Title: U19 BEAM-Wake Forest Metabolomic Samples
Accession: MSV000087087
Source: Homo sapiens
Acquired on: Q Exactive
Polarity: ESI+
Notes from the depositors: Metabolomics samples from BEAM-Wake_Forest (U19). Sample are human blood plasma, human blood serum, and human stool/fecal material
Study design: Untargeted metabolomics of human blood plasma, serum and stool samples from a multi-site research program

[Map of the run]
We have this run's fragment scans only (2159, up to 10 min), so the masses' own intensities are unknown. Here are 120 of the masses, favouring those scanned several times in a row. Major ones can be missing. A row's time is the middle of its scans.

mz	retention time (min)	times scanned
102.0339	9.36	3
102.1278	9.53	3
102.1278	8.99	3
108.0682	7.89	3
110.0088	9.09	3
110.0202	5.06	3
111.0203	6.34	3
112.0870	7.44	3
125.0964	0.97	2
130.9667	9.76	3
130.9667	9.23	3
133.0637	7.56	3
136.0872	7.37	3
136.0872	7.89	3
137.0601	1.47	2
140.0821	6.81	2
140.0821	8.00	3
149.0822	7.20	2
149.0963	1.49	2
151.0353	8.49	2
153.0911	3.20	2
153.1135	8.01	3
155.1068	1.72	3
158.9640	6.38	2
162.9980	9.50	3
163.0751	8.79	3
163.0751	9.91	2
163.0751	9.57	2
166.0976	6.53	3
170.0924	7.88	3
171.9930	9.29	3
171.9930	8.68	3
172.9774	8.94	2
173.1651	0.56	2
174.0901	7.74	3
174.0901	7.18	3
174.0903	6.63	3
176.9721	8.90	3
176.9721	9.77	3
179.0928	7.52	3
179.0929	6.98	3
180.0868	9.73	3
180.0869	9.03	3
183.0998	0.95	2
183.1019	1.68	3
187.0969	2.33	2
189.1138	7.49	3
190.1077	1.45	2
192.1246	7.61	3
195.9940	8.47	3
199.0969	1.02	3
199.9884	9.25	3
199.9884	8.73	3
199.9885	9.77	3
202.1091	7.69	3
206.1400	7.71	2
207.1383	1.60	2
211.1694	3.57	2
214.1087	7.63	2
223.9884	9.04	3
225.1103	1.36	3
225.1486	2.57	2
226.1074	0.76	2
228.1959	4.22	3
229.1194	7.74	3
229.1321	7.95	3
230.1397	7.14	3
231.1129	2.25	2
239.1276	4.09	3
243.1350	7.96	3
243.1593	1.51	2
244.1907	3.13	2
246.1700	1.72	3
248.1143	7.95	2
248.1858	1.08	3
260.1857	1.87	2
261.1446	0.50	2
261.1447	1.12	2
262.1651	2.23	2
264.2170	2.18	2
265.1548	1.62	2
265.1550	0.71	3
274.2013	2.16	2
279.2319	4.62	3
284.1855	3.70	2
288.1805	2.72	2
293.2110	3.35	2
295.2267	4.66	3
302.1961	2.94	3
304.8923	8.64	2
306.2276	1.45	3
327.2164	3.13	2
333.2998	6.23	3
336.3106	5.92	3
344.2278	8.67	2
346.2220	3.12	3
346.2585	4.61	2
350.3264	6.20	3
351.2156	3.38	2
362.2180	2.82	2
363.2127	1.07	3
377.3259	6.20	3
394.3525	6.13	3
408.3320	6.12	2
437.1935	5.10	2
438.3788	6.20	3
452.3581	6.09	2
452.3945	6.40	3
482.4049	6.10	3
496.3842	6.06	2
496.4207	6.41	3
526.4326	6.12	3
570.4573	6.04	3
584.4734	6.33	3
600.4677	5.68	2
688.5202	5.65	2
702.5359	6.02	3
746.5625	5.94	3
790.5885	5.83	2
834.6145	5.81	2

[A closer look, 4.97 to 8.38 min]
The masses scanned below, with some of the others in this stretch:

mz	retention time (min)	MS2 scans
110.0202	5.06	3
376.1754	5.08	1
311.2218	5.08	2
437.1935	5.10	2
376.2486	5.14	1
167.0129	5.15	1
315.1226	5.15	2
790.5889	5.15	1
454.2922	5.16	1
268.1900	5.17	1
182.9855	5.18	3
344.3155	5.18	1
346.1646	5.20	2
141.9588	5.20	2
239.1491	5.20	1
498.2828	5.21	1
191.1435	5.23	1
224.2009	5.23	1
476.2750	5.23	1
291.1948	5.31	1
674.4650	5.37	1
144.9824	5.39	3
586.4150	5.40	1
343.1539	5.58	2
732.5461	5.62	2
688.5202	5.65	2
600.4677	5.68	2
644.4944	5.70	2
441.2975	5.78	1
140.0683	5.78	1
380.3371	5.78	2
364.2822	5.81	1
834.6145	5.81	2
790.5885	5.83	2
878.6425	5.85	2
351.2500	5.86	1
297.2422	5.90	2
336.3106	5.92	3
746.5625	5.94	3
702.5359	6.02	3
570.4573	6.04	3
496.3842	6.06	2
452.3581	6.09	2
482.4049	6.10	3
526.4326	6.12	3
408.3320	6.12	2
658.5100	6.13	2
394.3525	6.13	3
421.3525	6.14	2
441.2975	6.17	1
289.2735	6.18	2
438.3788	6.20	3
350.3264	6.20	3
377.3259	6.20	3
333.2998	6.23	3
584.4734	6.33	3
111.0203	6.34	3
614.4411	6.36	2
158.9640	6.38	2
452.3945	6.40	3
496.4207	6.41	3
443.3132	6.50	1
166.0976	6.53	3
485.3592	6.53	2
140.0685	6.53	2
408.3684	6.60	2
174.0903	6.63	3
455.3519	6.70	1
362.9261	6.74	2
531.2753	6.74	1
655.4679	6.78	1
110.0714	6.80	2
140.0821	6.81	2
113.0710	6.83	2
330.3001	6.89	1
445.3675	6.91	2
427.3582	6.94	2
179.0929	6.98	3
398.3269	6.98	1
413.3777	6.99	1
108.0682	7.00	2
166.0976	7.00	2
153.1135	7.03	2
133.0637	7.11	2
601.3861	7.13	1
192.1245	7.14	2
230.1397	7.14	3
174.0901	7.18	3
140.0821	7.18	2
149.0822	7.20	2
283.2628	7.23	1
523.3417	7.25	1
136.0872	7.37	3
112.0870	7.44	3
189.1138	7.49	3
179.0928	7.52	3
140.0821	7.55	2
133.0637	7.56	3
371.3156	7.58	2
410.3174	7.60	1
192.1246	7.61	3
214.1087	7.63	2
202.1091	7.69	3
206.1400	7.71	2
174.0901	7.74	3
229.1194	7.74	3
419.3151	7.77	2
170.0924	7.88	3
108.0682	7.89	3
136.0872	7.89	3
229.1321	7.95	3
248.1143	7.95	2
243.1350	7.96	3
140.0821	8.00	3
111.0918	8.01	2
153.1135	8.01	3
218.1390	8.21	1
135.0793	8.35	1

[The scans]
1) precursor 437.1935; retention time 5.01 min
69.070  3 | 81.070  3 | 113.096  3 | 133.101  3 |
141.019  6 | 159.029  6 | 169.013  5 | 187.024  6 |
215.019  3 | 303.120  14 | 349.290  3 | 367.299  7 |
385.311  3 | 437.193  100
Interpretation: Ion formula probably C24H30NaO6+.
Peaks: m/z 437.193 C24H30NaO6+ (precursor); m/z 303.120 C15H20NaO5+; m/z 187.024 C7H7O6+; m/z 169.013 C7H5O5+; m/z 159.029 C6H7O5+; m/z 141.019 C6H5O4+; m/z 133.101 C10H13+; m/z 113.096 C7H13O+; m/z 81.070 C6H9+; m/z 69.070 C5H9+

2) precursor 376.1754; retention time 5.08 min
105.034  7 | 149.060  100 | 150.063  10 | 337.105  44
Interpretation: [M+NH4]+ of C20H22O6: Triethylene glycol dibenzoate, O=C(OCCOCCOCCOC(=O)c1ccccc1)c1ccccc1. Likely class: Benzene and substituted derivatives.
Structure candidates for C20H22O6 [M+NH4]+, most likely first: Triethylene glycol dibenzoate, O=C(OCCOCCOCCOC(=O)c1ccccc1)c1ccccc1 (90%); none of these (10%)
Peaks: m/z 149.060 C9H9O2+; m/z 105.034 C7H5O+ benzoyl

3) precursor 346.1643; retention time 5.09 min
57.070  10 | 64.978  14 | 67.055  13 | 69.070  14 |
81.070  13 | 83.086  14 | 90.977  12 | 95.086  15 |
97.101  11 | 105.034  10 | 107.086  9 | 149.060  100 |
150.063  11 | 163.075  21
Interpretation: Likely formula C19H20O5 ([M+NH4]+, ion C19H24NO5+).
Structure candidates for C19H20O5 [M+NH4]+, most likely first: 3-(2-benzoyloxyethoxy)propyl benzoate, O=C(OCCCOCCOC(=O)c1ccccc1)c1ccccc1 (7%); 2-(2-benzoyloxypropoxy)ethyl benzoate, CC(COCCOC(=O)c1ccccc1)OC(=O)c1ccccc1 (6%); none of these (87%)
Peaks: m/z 163.075 C10H11O2+; m/z 149.060 C9H9O2+; m/z 107.086 C8H11+; m/z 105.034 C7H5O+; m/z 97.101 C7H13+; m/z 95.086 C7H11+; m/z 83.086 C6H11+; m/z 81.070 C6H9+; m/z 69.070 C5H9+; m/z 67.055 C5H7+; m/z 57.070 C4H9+

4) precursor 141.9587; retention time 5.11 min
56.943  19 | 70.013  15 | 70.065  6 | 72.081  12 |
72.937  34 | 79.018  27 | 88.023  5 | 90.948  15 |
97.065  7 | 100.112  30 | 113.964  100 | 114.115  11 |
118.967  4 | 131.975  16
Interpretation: Likely iron adduct ion: FeC3H4NO2+.

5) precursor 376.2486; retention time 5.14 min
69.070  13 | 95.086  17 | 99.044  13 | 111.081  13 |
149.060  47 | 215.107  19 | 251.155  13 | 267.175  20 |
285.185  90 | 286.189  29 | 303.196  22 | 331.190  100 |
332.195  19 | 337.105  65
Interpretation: Ion formula probably C22H34NO4+.
Peaks: m/z 331.190 C20H27O4+; m/z 303.196 C19H27O3+; m/z 285.185 C19H25O2+; m/z 267.175 C19H23O+; m/z 215.107 C14H15O2+; m/z 149.060 C9H9O2+; m/z 111.081 C7H11O+; m/z 99.044 C5H7O2+; m/z 95.086 C7H11+; m/z 69.070 C5H9+

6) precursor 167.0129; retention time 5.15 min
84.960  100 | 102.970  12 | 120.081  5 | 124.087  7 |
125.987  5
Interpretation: Likely inorganic or metal-containing ion.

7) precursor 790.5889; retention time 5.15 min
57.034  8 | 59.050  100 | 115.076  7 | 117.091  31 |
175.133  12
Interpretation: [M+NH4]+ of C39H80O14, probably CC(O)COC(C)COC(C)COC(C)COC(C)COC(C)COC(C)COC(C)COC(C)COC(C)COC(C)COC(C)COC(C)CO.
Structure candidates for C39H80O14 [M+NH4]+, most likely first: CC(O)COC(C)COC(C)COC(C)COC(C)COC(C)COC(C)COC(C)COC(C)COC(C)COC(C)COC(C)COC(C)CO (77%); none of these (23%)
Peaks: m/z 175.133 C9H19O3+; m/z 117.091 C6H13O2+; m/z 115.076 C6H11O2+; m/z 59.050 C3H7O+; m/z 57.034 C3H5O+

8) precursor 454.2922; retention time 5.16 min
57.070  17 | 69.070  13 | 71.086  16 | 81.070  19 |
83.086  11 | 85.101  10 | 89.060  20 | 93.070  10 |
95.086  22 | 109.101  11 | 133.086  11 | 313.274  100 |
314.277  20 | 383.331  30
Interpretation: LPE 16:0, C21H44NO7P, [M+H]+; lysophosphatidylethanolamine by its class-specific fragments.
Peaks: m/z 313.274 C19H37O3+; m/z 133.086 C6H13O3+; m/z 109.101 C8H13+; m/z 95.086 C7H11+; m/z 93.070 C7H9+; m/z 89.060 C4H9O2+; m/z 85.101 C6H13+; m/z 83.086 C6H11+; m/z 81.070 C6H9+; m/z 71.086 C5H11+; m/z 69.070 C5H9+; m/z 57.070 C4H9+

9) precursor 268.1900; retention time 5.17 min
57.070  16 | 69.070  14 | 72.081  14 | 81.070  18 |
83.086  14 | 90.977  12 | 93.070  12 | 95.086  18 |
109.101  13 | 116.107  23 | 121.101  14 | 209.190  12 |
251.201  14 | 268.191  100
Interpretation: Ion formula probably C15H26NO3+.
Peaks: m/z 268.191 C15H26NO3+ (precursor); m/z 209.190 C14H25O+; m/z 121.101 C9H13+; m/z 116.107 C6H14NO+; m/z 109.101 C8H13+; m/z 95.086 C7H11+; m/z 93.070 C7H9+; m/z 83.086 C6H11+; m/z 81.070 C6H9+; m/z 72.081 C4H10N+; m/z 69.070 C5H9+; m/z 57.070 C4H9+

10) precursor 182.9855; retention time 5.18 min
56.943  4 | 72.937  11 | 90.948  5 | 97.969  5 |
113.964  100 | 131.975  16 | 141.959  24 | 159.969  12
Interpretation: Likely inorganic or metal-containing ion.

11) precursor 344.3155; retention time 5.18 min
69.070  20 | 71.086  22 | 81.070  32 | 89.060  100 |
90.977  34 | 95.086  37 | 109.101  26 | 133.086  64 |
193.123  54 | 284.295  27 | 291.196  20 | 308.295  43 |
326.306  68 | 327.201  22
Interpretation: Ion formula probably C20H42NO3+.
Peaks: m/z 326.306 C20H40NO2+; m/z 308.295 C20H38NO+; m/z 284.295 C18H38NO+; m/z 109.101 C8H13+; m/z 95.086 C7H11+; m/z 81.070 C6H9+; m/z 71.086 C5H11+; m/z 69.070 C5H9+

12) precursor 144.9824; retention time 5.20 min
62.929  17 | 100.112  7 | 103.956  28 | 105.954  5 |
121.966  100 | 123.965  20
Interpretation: Likely inorganic or metal-containing ion.

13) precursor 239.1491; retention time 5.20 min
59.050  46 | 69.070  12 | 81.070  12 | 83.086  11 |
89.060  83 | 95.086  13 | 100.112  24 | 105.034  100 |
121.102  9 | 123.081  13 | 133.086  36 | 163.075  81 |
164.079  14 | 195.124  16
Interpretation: Tentatively pentaethylene glycol, OCCOCCOCCOCCOCCO or a related isomer (C10H22O6, [M+H]+).
Structure candidates for C10H22O6 [M+H]+, most likely first: pentaethylene glycol, OCCOCCOCCOCCOCCO (41%); none of these (59%)
Peaks: m/z 195.124 C8H19O5+; m/z 133.086 C6H13O3+; m/z 123.081 C8H11O+; m/z 121.102 C9H13+; m/z 105.034 C7H5O+; m/z 95.086 C7H11+; m/z 89.060 C4H9O2+; m/z 83.086 C6H11+; m/z 81.070 C6H9+; m/z 69.070 C5H9+; m/z 59.050 C3H7O+

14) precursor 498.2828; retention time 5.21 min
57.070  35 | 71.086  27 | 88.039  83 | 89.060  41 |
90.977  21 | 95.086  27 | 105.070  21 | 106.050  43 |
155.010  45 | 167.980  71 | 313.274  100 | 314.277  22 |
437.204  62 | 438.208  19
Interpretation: Probably LPS 16:0, C22H44NO9P, as [M+H]+.
Peaks: m/z 313.274 C19H37O3+; m/z 155.010 C3H8O5P+; m/z 106.050 C3H8NO3+; m/z 105.070 C8H9+; m/z 95.086 C7H11+; m/z 89.060 C4H9O2+; m/z 88.039 C3H6NO2+; m/z 71.086 C5H11+; m/z 57.070 C4H9+

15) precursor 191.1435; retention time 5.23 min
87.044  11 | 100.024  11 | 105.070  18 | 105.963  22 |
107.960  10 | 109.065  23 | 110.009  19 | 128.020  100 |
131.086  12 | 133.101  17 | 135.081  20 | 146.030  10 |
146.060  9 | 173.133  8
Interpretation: Ion formula probably C13H19O+. Much of the strong signal is not assigned to this ion.

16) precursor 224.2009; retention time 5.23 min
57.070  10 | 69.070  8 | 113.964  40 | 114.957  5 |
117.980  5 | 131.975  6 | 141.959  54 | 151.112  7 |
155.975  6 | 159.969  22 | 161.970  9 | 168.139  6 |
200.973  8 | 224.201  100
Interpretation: Ion formula C14H26NO+; adduct and structure open. Much of the strong signal is not assigned to this ion.

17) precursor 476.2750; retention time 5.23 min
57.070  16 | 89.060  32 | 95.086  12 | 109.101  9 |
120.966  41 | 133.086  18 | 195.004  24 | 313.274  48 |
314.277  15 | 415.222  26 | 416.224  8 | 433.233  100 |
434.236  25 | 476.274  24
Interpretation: Elutes with scan 8, and together they fit one molecule, C21H44NO7P, as [M+H]+ there and [M+Na]+ here. Tentatively the lipid LPE 16:0 (C21H44NO7P, [M+Na]+).
Peaks: m/z 476.274 C21H44NNaO7P+ (precursor); m/z 433.233 C19H39NaO7P+; m/z 415.222 C19H37NaO6P+; m/z 313.274 C19H37O3+; m/z 195.004 C3H9NaO6P+; m/z 133.086 C6H13O3+; m/z 109.101 C8H13+; m/z 95.086 C7H11+; m/z 89.060 C4H9O2+; m/z 57.070 C4H9+

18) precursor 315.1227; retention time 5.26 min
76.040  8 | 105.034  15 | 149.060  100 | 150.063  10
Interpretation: [M+H]+ of C18H18O5, probably Diethylene glycol dibenzoate, O=C(OCCOCCOC(=O)c1ccccc1)c1ccccc1.
Structure candidates for C18H18O5 [M+H]+, most likely first: Diethylene glycol dibenzoate, O=C(OCCOCCOC(=O)c1ccccc1)c1ccccc1 (83%); none of these (17%)
Peaks: m/z 149.060 C9H9O2+; m/z 105.034 C7H5O+ benzoyl

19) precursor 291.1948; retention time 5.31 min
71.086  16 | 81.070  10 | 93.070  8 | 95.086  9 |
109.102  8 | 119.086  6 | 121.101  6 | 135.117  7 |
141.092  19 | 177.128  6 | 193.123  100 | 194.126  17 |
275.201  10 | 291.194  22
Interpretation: Ion formula probably C18H27O3+. A better scan would help confirm this.
Peaks: m/z 291.194 C18H27O3+ (precursor); m/z 193.123 C12H17O2+; m/z 177.128 C12H17O+; m/z 141.092 C8H13O2+; m/z 135.117 C10H15+; m/z 121.101 C9H13+; m/z 119.086 C9H11+; m/z 109.102 C8H13+; m/z 95.086 C7H11+; m/z 93.070 C7H9+; m/z 81.070 C6H9+; m/z 71.086 C5H11+

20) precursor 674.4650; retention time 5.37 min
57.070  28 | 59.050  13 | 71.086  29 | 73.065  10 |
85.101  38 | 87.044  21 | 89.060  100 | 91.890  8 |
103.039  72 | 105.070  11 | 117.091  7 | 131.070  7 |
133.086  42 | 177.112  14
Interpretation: Small ions: 133.086 C6H13O3+, 131.070 C6H11O3+, 117.091 C6H13O2+, 105.070 C8H9+, 103.039 C4H7O3+, 89.060 C4H9O2+, 87.044 C4H7O2+, 85.101 C6H13+, 73.065 C4H9O+, 71.086 C5H11+, 59.050 C3H7O+, 57.070 C4H9+. Often a marker: 133.086 (polyethylene glycol unit), 89.060 (polyethylene glycol unit); isomers are possible. No confident formula. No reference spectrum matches.

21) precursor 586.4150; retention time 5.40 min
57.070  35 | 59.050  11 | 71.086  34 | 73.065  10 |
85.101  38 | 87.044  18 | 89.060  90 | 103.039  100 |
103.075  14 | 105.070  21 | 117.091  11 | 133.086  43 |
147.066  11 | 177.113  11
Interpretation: Tentatively CCCCCCCCCCOCCOCCOCCOCCOCCOCCOCCOCCOCC(=O)O or a related isomer (C28H56O11, [M+NH4]+). Likely class: Carboxylic acids and derivatives.
Peaks: m/z 177.113 C8H17O4+; m/z 147.066 C6H11O4+; m/z 133.086 C6H13O3+; m/z 117.091 C6H13O2+; m/z 105.070 C8H9+; m/z 103.075 C5H11O2+; m/z 103.039 C4H7O3+; m/z 89.060 C4H9O2+; m/z 87.044 C4H7O2+; m/z 85.101 C6H13+; m/z 73.065 C4H9O+; m/z 71.086 C5H11+; m/z 59.050 C3H7O+; m/z 57.070 C4H9+

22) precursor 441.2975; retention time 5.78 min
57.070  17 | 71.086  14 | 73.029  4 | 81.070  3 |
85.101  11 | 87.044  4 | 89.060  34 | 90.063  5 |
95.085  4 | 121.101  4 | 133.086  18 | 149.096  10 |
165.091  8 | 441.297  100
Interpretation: Small ions: 149.096 C10H13O+, 133.086 C6H13O3+, 121.101 C9H13+, 95.085 C7H11+, 89.060 C4H9O2+, 87.044 C4H7O2+, 85.101 C6H13+, 81.070 C6H9+, 73.029 C3H5O2+, 71.086 C5H11+, 57.070 C4H9+. Often a marker: 133.086 (polyethylene glycol unit), 89.060 (polyethylene glycol unit); isomers are possible. Candidate ion formulas, none certain: C21H46O7P+, score 0.22. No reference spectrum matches.

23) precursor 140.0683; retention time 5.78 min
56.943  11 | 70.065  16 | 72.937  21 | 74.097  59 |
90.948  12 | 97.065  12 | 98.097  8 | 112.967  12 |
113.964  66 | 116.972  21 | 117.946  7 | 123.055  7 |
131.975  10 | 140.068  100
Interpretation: Small ions: 70.065 C4H8N+. Often a marker: 70.065 (proline immonium); isomers are possible. No confident formula. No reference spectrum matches.

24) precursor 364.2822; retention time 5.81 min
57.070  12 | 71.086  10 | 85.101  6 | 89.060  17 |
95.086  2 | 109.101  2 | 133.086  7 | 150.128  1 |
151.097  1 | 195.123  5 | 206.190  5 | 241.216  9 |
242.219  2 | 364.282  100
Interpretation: Tentatively the lipid Cer 20:1;O2 (C20H39NO3, [M+Na]+). This ion alone may not settle the call.
Peaks: m/z 364.282 C20H39NNaO3+ (precursor); m/z 241.216 C15H29O2+; m/z 206.190 C14H24N+; m/z 150.128 C10H16N+; m/z 109.101 C8H13+; m/z 95.086 C7H11+; m/z 85.101 C6H13+; m/z 71.086 C5H11+; m/z 57.070 C4H9+

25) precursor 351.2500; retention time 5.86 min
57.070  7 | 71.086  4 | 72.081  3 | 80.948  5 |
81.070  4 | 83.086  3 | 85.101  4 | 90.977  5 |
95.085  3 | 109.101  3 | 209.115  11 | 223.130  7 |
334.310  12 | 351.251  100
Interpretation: Small ions: 109.101 C8H13+, 95.085 C7H11+, 85.101 C6H13+, 83.086 C6H11+, 81.070 C6H9+, 72.081 C4H10N+, 71.086 C5H11+, 57.070 C4H9+. No confident formula. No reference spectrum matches.

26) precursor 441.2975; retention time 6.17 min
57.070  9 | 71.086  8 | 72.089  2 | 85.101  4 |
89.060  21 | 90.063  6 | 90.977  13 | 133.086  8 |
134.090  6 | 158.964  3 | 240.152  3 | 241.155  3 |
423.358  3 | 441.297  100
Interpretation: Tentatively 11'-Carboxy-alpha-chromanol, Cc1c(C)c2c(c(C)c1O)CCC(C)(CCCC(C)CCCC(C)CCC(=O)O)O2 or a related isomer (C26H42O4, [M+Na]+).
Structure candidates for C26H42O4 [M+Na]+, most likely first: 11'-Carboxy-alpha-chromanol, Cc1c(C)c2c(c(C)c1O)CCC(C)(CCCC(C)CCCC(C)CCC(=O)O)O2 (38%); CCCCCCCCCCCCOC(=O)C1(C)CCc2c(C)c(O)c(C)c(C)c2O1 (5%); none of these (57%)
Peaks: m/z 441.297 C26H42NaO4+ (precursor); m/z 85.101 C6H13+; m/z 71.086 C5H11+; m/z 57.070 C4H9+

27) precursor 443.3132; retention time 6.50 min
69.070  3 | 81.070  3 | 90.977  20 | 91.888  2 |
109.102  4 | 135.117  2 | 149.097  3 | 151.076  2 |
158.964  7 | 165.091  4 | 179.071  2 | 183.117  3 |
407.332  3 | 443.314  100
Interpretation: Ion formula probably C26H44NaO4+. A better scan would help confirm this.

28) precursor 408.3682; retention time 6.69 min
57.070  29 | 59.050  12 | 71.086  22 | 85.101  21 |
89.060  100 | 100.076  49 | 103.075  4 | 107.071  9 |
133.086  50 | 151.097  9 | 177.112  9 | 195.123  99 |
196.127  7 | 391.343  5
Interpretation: Ion formula C22H50NO5+; adduct and structure open. Likely class: Organooxygen compounds.
Peaks: m/z 391.343 C22H47O5+; m/z 195.123 C8H19O5+; m/z 151.097 C6H15O4+; m/z 107.071 C4H11O3+; m/z 103.075 C5H11O2+; m/z 85.101 C6H13+; m/z 71.086 C5H11+; m/z 59.050 C3H7O+; m/z 57.070 C4H9+

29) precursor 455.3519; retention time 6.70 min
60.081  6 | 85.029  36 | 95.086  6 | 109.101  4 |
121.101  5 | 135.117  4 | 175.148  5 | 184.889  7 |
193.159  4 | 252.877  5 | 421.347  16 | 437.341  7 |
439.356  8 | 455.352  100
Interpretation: Ion formula C30H47O3+; adduct and structure open. Likely class: Prenol lipids.
Peaks: m/z 455.352 C30H47O3+ (precursor); m/z 437.341 C30H45O2+; m/z 193.159 C13H21O+; m/z 175.148 C13H19+; m/z 135.117 C10H15+; m/z 121.101 C9H13+; m/z 109.101 C8H13+; m/z 95.086 C7H11+; m/z 85.029 C4H5O2+

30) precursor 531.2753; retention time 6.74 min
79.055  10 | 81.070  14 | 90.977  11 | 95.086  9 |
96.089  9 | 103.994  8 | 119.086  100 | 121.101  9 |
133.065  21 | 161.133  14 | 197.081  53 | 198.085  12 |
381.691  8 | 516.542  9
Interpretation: Small ions: 161.133 C12H17+, 121.101 C9H13+, 119.086 C9H11+, 95.086 C7H11+, 81.070 C6H9+, 79.055 C6H7+. Candidate ion formulas, none certain: C21H43N2O13+, score 0.12. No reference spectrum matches.

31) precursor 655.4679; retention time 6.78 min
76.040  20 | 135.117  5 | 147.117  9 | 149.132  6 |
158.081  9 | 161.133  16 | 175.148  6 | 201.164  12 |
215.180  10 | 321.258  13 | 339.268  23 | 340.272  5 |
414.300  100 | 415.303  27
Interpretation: Likely formula C39H59NO6 ([M+NH4]+, ion C39H63N2O6+). Likely class: Steroids and steroid derivatives.
Structure candidates for C39H59NO6 [M+NH4]+, most likely first: CC(C)Cc1ccc(C(C)C(=O)OC2CCC3(C)C(C2)CC(O)C2C3CCC3(C)C(C(C)CCC(=O)NCC(=O)O)CCC23)cc1 (in silico) (10%); CC(C)Cc1ccc(C(C)C(=O)OC2CC3CC(O)CCC3(C)C3CCC4(C)C(C(C)CCC(=O)NCC(=O)O)CCC4C23)cc1 (in silico) (4%); none of these (86%)
Peaks: m/z 414.300 C26H40NO3+; m/z 339.268 C24H35O+; m/z 321.258 C24H33+; m/z 215.180 C16H23+; m/z 201.164 C15H21+; m/z 175.148 C13H19+; m/z 161.133 C12H17+; m/z 158.081 C7H12NO3+; m/z 149.132 C11H17+; m/z 147.117 C11H15+; m/z 135.117 C10H15+; m/z 76.040 C2H6NO2+

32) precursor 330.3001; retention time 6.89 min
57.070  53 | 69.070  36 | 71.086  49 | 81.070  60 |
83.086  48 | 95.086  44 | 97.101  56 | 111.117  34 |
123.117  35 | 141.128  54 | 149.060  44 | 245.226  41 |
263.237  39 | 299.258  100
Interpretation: Ion formula C19H40NO3+; adduct and structure open.
Peaks: m/z 299.258 C18H35O3+; m/z 263.237 C18H31O+; m/z 245.226 C18H29+; m/z 141.128 C9H17O+; m/z 123.117 C9H15+; m/z 111.117 C8H15+; m/z 97.101 C7H13+; m/z 95.086 C7H11+; m/z 83.086 C6H11+; m/z 81.070 C6H9+; m/z 71.086 C5H11+; m/z 69.070 C5H9+; m/z 57.070 C4H9+

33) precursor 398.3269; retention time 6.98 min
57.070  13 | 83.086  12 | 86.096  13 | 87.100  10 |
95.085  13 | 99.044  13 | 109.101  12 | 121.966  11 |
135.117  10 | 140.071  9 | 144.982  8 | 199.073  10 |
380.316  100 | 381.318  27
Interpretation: Ion formula C23H44NO4+; adduct and structure open.
Peaks: m/z 380.316 C23H42NO3+; m/z 140.071 C7H10NO2+; m/z 135.117 C10H15+; m/z 109.101 C8H13+; m/z 99.044 C5H7O2+; m/z 95.085 C7H11+; m/z 86.096 C5H12N+; m/z 83.086 C6H11+; m/z 57.070 C4H9+

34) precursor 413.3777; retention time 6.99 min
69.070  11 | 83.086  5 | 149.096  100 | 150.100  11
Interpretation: Ion formula C29H49O+; adduct and structure open.
Peaks: m/z 149.096 C10H13O+; m/z 83.086 C6H11+; m/z 69.070 C5H9+

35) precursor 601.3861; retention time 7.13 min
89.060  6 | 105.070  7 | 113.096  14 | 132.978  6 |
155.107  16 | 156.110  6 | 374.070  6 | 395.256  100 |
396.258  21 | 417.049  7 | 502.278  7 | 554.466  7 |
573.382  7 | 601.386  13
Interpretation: Likely formula C37H54O5 ([M+Na]+, ion C37H54NaO5+). This ion alone may not settle the call.
Peaks: m/z 601.386 C37H54NaO5+ (precursor); m/z 395.256 C24H36NaO3+; m/z 155.107 C9H15O2+; m/z 113.096 C7H13O+; m/z 105.070 C8H9+

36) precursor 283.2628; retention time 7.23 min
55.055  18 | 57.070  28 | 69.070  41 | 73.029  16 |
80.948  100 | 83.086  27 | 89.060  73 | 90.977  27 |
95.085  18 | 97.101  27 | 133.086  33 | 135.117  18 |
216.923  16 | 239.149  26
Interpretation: Ion formula C18H35O2+; adduct and structure open.
Peaks: m/z 135.117 C10H15+; m/z 97.101 C7H13+; m/z 95.085 C7H11+; m/z 83.086 C6H11+; m/z 73.029 C3H5O2+; m/z 69.070 C5H9+; m/z 57.070 C4H9+; m/z 55.055 C4H7+

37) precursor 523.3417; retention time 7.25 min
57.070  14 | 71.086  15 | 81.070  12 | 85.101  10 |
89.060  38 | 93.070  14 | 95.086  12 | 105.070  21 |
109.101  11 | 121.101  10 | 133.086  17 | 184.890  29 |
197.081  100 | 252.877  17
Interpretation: Small ions: 133.086 C6H13O3+, 121.101 C9H13+, 109.101 C8H13+, 105.070 C8H9+, 95.086 C7H11+, 93.070 C7H9+, 89.060 C4H9O2+, 85.101 C6H13+, 81.070 C6H9+, 71.086 C5H11+, 57.070 C4H9+. Often a marker: 133.086 (polyethylene glycol unit), 89.060 (polyethylene glycol unit); isomers are possible. No confident formula. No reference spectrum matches.

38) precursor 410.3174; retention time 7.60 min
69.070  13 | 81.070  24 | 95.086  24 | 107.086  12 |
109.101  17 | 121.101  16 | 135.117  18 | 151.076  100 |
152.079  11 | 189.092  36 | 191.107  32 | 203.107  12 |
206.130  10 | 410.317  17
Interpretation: Precursor ion composition C28H42O2+; no structure assigned.
Peaks: m/z 410.317 C28H42O2+ (precursor); m/z 203.107 C13H15O2+; m/z 191.107 C12H15O2+; m/z 189.092 C12H13O2+; m/z 151.076 C9H11O2+; m/z 135.117 C10H15+; m/z 121.101 C9H13+; m/z 109.101 C8H13+; m/z 107.086 C8H11+; m/z 95.086 C7H11+; m/z 81.070 C6H9+; m/z 69.070 C5H9+

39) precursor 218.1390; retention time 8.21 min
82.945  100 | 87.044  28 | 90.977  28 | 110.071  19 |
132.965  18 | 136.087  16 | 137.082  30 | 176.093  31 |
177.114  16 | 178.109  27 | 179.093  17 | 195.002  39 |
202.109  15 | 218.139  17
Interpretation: Ion formula probably C10H20NO4+. This spectrum alone may not be enough to confirm it.

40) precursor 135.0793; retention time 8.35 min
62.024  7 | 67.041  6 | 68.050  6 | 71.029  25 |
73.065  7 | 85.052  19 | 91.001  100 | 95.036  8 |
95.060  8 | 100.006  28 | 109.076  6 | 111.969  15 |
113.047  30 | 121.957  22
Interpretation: Small ions: 95.060 C5H7N2+, 73.065 C4H9O+, 68.050 C4H6N+. No confident formula. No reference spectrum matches.

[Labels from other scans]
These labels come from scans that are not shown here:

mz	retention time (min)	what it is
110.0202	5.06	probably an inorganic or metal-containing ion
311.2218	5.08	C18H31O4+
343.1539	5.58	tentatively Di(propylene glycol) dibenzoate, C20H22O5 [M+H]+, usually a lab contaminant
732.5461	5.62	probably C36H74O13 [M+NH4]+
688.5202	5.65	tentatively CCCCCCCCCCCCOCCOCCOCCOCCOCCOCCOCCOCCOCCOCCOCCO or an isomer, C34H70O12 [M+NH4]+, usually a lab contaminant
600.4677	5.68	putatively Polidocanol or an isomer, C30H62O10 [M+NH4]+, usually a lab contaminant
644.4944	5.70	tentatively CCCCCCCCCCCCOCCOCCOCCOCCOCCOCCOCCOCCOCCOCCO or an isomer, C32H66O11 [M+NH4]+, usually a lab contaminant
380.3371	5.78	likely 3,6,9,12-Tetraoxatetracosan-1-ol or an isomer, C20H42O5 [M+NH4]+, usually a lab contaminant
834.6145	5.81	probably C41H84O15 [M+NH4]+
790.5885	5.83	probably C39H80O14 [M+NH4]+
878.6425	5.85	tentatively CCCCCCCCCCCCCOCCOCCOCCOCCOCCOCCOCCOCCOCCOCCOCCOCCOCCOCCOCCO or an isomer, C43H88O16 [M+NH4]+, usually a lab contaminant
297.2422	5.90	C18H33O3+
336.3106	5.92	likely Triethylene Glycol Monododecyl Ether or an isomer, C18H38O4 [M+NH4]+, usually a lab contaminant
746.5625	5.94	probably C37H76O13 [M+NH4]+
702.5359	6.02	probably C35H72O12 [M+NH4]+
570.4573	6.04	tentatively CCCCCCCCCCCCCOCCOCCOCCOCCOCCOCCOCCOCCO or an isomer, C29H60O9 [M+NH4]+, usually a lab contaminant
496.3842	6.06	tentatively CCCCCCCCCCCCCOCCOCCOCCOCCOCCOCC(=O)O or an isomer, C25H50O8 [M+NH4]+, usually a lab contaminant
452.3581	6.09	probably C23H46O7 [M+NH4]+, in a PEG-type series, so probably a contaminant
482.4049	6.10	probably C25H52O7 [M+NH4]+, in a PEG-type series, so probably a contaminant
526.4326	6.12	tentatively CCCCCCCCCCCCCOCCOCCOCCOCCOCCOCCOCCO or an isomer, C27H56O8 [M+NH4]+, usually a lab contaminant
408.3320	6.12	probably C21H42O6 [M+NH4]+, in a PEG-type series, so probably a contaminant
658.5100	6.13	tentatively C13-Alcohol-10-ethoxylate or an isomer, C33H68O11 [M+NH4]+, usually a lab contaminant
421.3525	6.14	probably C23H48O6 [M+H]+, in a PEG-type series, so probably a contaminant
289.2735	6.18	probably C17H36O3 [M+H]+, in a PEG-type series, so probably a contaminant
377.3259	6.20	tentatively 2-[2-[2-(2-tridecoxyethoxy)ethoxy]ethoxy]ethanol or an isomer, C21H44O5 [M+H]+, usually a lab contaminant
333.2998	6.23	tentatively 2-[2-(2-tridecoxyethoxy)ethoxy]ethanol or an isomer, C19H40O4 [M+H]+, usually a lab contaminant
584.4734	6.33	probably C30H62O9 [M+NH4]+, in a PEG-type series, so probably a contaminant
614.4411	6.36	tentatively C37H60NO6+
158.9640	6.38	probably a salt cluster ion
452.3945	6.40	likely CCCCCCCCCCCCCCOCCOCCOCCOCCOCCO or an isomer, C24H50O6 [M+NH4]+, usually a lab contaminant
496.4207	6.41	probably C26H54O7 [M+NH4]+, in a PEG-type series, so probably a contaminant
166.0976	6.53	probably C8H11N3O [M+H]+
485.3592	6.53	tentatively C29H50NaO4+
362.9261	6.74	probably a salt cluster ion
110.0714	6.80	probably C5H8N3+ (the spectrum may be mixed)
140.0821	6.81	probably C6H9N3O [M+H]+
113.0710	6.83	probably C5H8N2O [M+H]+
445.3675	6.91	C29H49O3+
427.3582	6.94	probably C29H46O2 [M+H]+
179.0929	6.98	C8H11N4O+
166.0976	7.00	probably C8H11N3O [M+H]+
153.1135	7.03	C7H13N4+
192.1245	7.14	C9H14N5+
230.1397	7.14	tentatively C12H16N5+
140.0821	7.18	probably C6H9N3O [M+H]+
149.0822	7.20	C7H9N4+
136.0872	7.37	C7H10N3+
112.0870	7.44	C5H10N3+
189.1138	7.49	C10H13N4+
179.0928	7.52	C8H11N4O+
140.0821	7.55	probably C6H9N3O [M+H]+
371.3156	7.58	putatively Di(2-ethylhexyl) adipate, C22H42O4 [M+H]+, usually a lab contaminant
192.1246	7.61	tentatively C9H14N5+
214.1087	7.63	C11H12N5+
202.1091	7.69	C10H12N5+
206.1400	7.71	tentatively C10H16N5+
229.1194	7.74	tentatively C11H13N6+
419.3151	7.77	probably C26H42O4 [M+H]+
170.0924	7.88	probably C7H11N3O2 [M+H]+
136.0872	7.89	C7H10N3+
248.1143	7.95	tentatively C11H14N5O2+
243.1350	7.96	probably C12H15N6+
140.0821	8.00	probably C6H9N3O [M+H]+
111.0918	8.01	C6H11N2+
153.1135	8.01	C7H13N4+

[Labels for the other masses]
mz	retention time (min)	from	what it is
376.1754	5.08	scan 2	Triethylene glycol dibenzoate, C20H22O6 [M+NH4]+, usually a lab contaminant
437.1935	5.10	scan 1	tentatively C24H30NaO6+
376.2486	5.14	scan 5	tentatively C22H34NO4+
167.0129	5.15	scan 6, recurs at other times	probably an inorganic or metal-containing ion (perhaps background, or a peak's tail)
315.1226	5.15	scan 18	likely Diethylene glycol dibenzoate, C18H18O5 [M+H]+, usually a lab contaminant
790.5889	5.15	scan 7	likely CC(O)COC(C)COC(C)COC(C)COC(C)COC(C)COC(C)COC(C)COC(C)COC(C)COC(C)COC(C)COC(C)CO, C39H80O14 [M+NH4]+, usually a lab contaminant
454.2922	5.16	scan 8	LPE 16:0, C21H44NO7P [M+H]+
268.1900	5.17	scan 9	tentatively C15H26NO3+
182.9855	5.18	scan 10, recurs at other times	probably an inorganic or metal-containing ion (perhaps background, or a peak's tail)
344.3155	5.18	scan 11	tentatively C20H42NO3+
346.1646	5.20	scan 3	probably C19H20O5 [M+NH4]+
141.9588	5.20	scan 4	probably an iron adduct ion
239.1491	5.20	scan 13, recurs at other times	tentatively pentaethylene glycol or an isomer, C10H22O6 [M+H]+, usually a lab contaminant (perhaps background, or a peak's tail)
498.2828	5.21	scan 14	likely LPS 16:0, C22H44NO9P [M+H]+
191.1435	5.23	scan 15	tentatively C13H19O+ (the spectrum may be mixed)
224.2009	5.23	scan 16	probably C14H26NO+ (the spectrum may be mixed)
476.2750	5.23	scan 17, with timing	probably [M+Na]+ of the molecule that gives 454.2922 (LPE 16:0)
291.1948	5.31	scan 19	tentatively C18H27O3+
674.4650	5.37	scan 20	unknown
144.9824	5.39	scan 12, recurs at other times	probably an inorganic or metal-containing ion (perhaps background, or a peak's tail)
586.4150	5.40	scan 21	tentatively CCCCCCCCCCOCCOCCOCCOCCOCCOCCOCCOCCOCC(=O)O or an isomer, C28H56O11 [M+NH4]+, usually a lab contaminant
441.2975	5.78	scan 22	unknown
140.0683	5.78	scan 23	unknown
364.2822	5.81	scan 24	tentatively Cer 20:1;O2, C20H39NO3 [M+Na]+
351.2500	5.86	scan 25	unknown
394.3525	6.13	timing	probably [M+NH4]+ of the molecule that gives 377.3259 (C21H44O5), usually a lab contaminant
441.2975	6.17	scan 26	tentatively 11'-Carboxy-alpha-chromanol or an isomer, C26H42O4 [M+Na]+
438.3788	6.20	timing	probably [M+NH4]+ of the molecule that gives 421.3525 (C23H48O6), in a PEG-type series, so probably a contaminant
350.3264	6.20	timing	probably [M+NH4]+ of the molecule that gives 333.2998 (tentatively 2-[2-(2-tridecoxyethoxy)ethoxy]ethanol or an isomer), usually a lab contaminant
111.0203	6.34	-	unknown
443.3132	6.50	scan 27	tentatively C26H44NaO4+
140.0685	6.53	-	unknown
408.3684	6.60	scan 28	C22H50NO5+, in a PEG-type series, so probably a contaminant
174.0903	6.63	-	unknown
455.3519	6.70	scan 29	C30H47O3+
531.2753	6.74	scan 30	unknown
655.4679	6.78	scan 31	probably C39H59NO6 [M+NH4]+
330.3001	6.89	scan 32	C19H40NO3+
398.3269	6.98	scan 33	C23H44NO4+
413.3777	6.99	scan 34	C29H49O+
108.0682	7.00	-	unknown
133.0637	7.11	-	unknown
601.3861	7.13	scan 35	probably C37H54O5 [M+Na]+
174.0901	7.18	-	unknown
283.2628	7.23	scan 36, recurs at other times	C18H35O2+ (perhaps background, or a peak's tail)
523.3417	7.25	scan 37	unknown
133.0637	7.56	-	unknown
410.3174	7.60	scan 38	C28H42O2+
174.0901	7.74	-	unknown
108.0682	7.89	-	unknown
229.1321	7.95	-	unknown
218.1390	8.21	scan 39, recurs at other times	tentatively C10H20NO4+ (perhaps background, or a peak's tail)
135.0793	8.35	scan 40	unknown

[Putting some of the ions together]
- At 5.16 min, 2 masses probably come from one molecule, LPE 16:0 (C21H44NO7P): 454.2922 [M+H]+ and 476.2750 [M+Na]+.
- At 6.14 min, 2 masses probably come from one molecule, C23H48O6, in a PEG-type series, so probably a contaminant: 421.3525 [M+H]+ and 438.3788 [M+NH4]+.
- At 6.20 min, 2 masses probably come from one molecule, tentatively 2-[2-[2-(2-tridecoxyethoxy)ethoxy]ethoxy]ethanol or an isomer (C21H44O5), usually a lab contaminant: 377.3259 [M+H]+ and 394.3525 [M+NH4]+.
- At 6.23 min, 2 masses probably come from one molecule, tentatively 2-[2-(2-tridecoxyethoxy)ethoxy]ethanol or an isomer (C19H40O4), usually a lab contaminant: 333.2998 [M+H]+ and 350.3264 [M+NH4]+.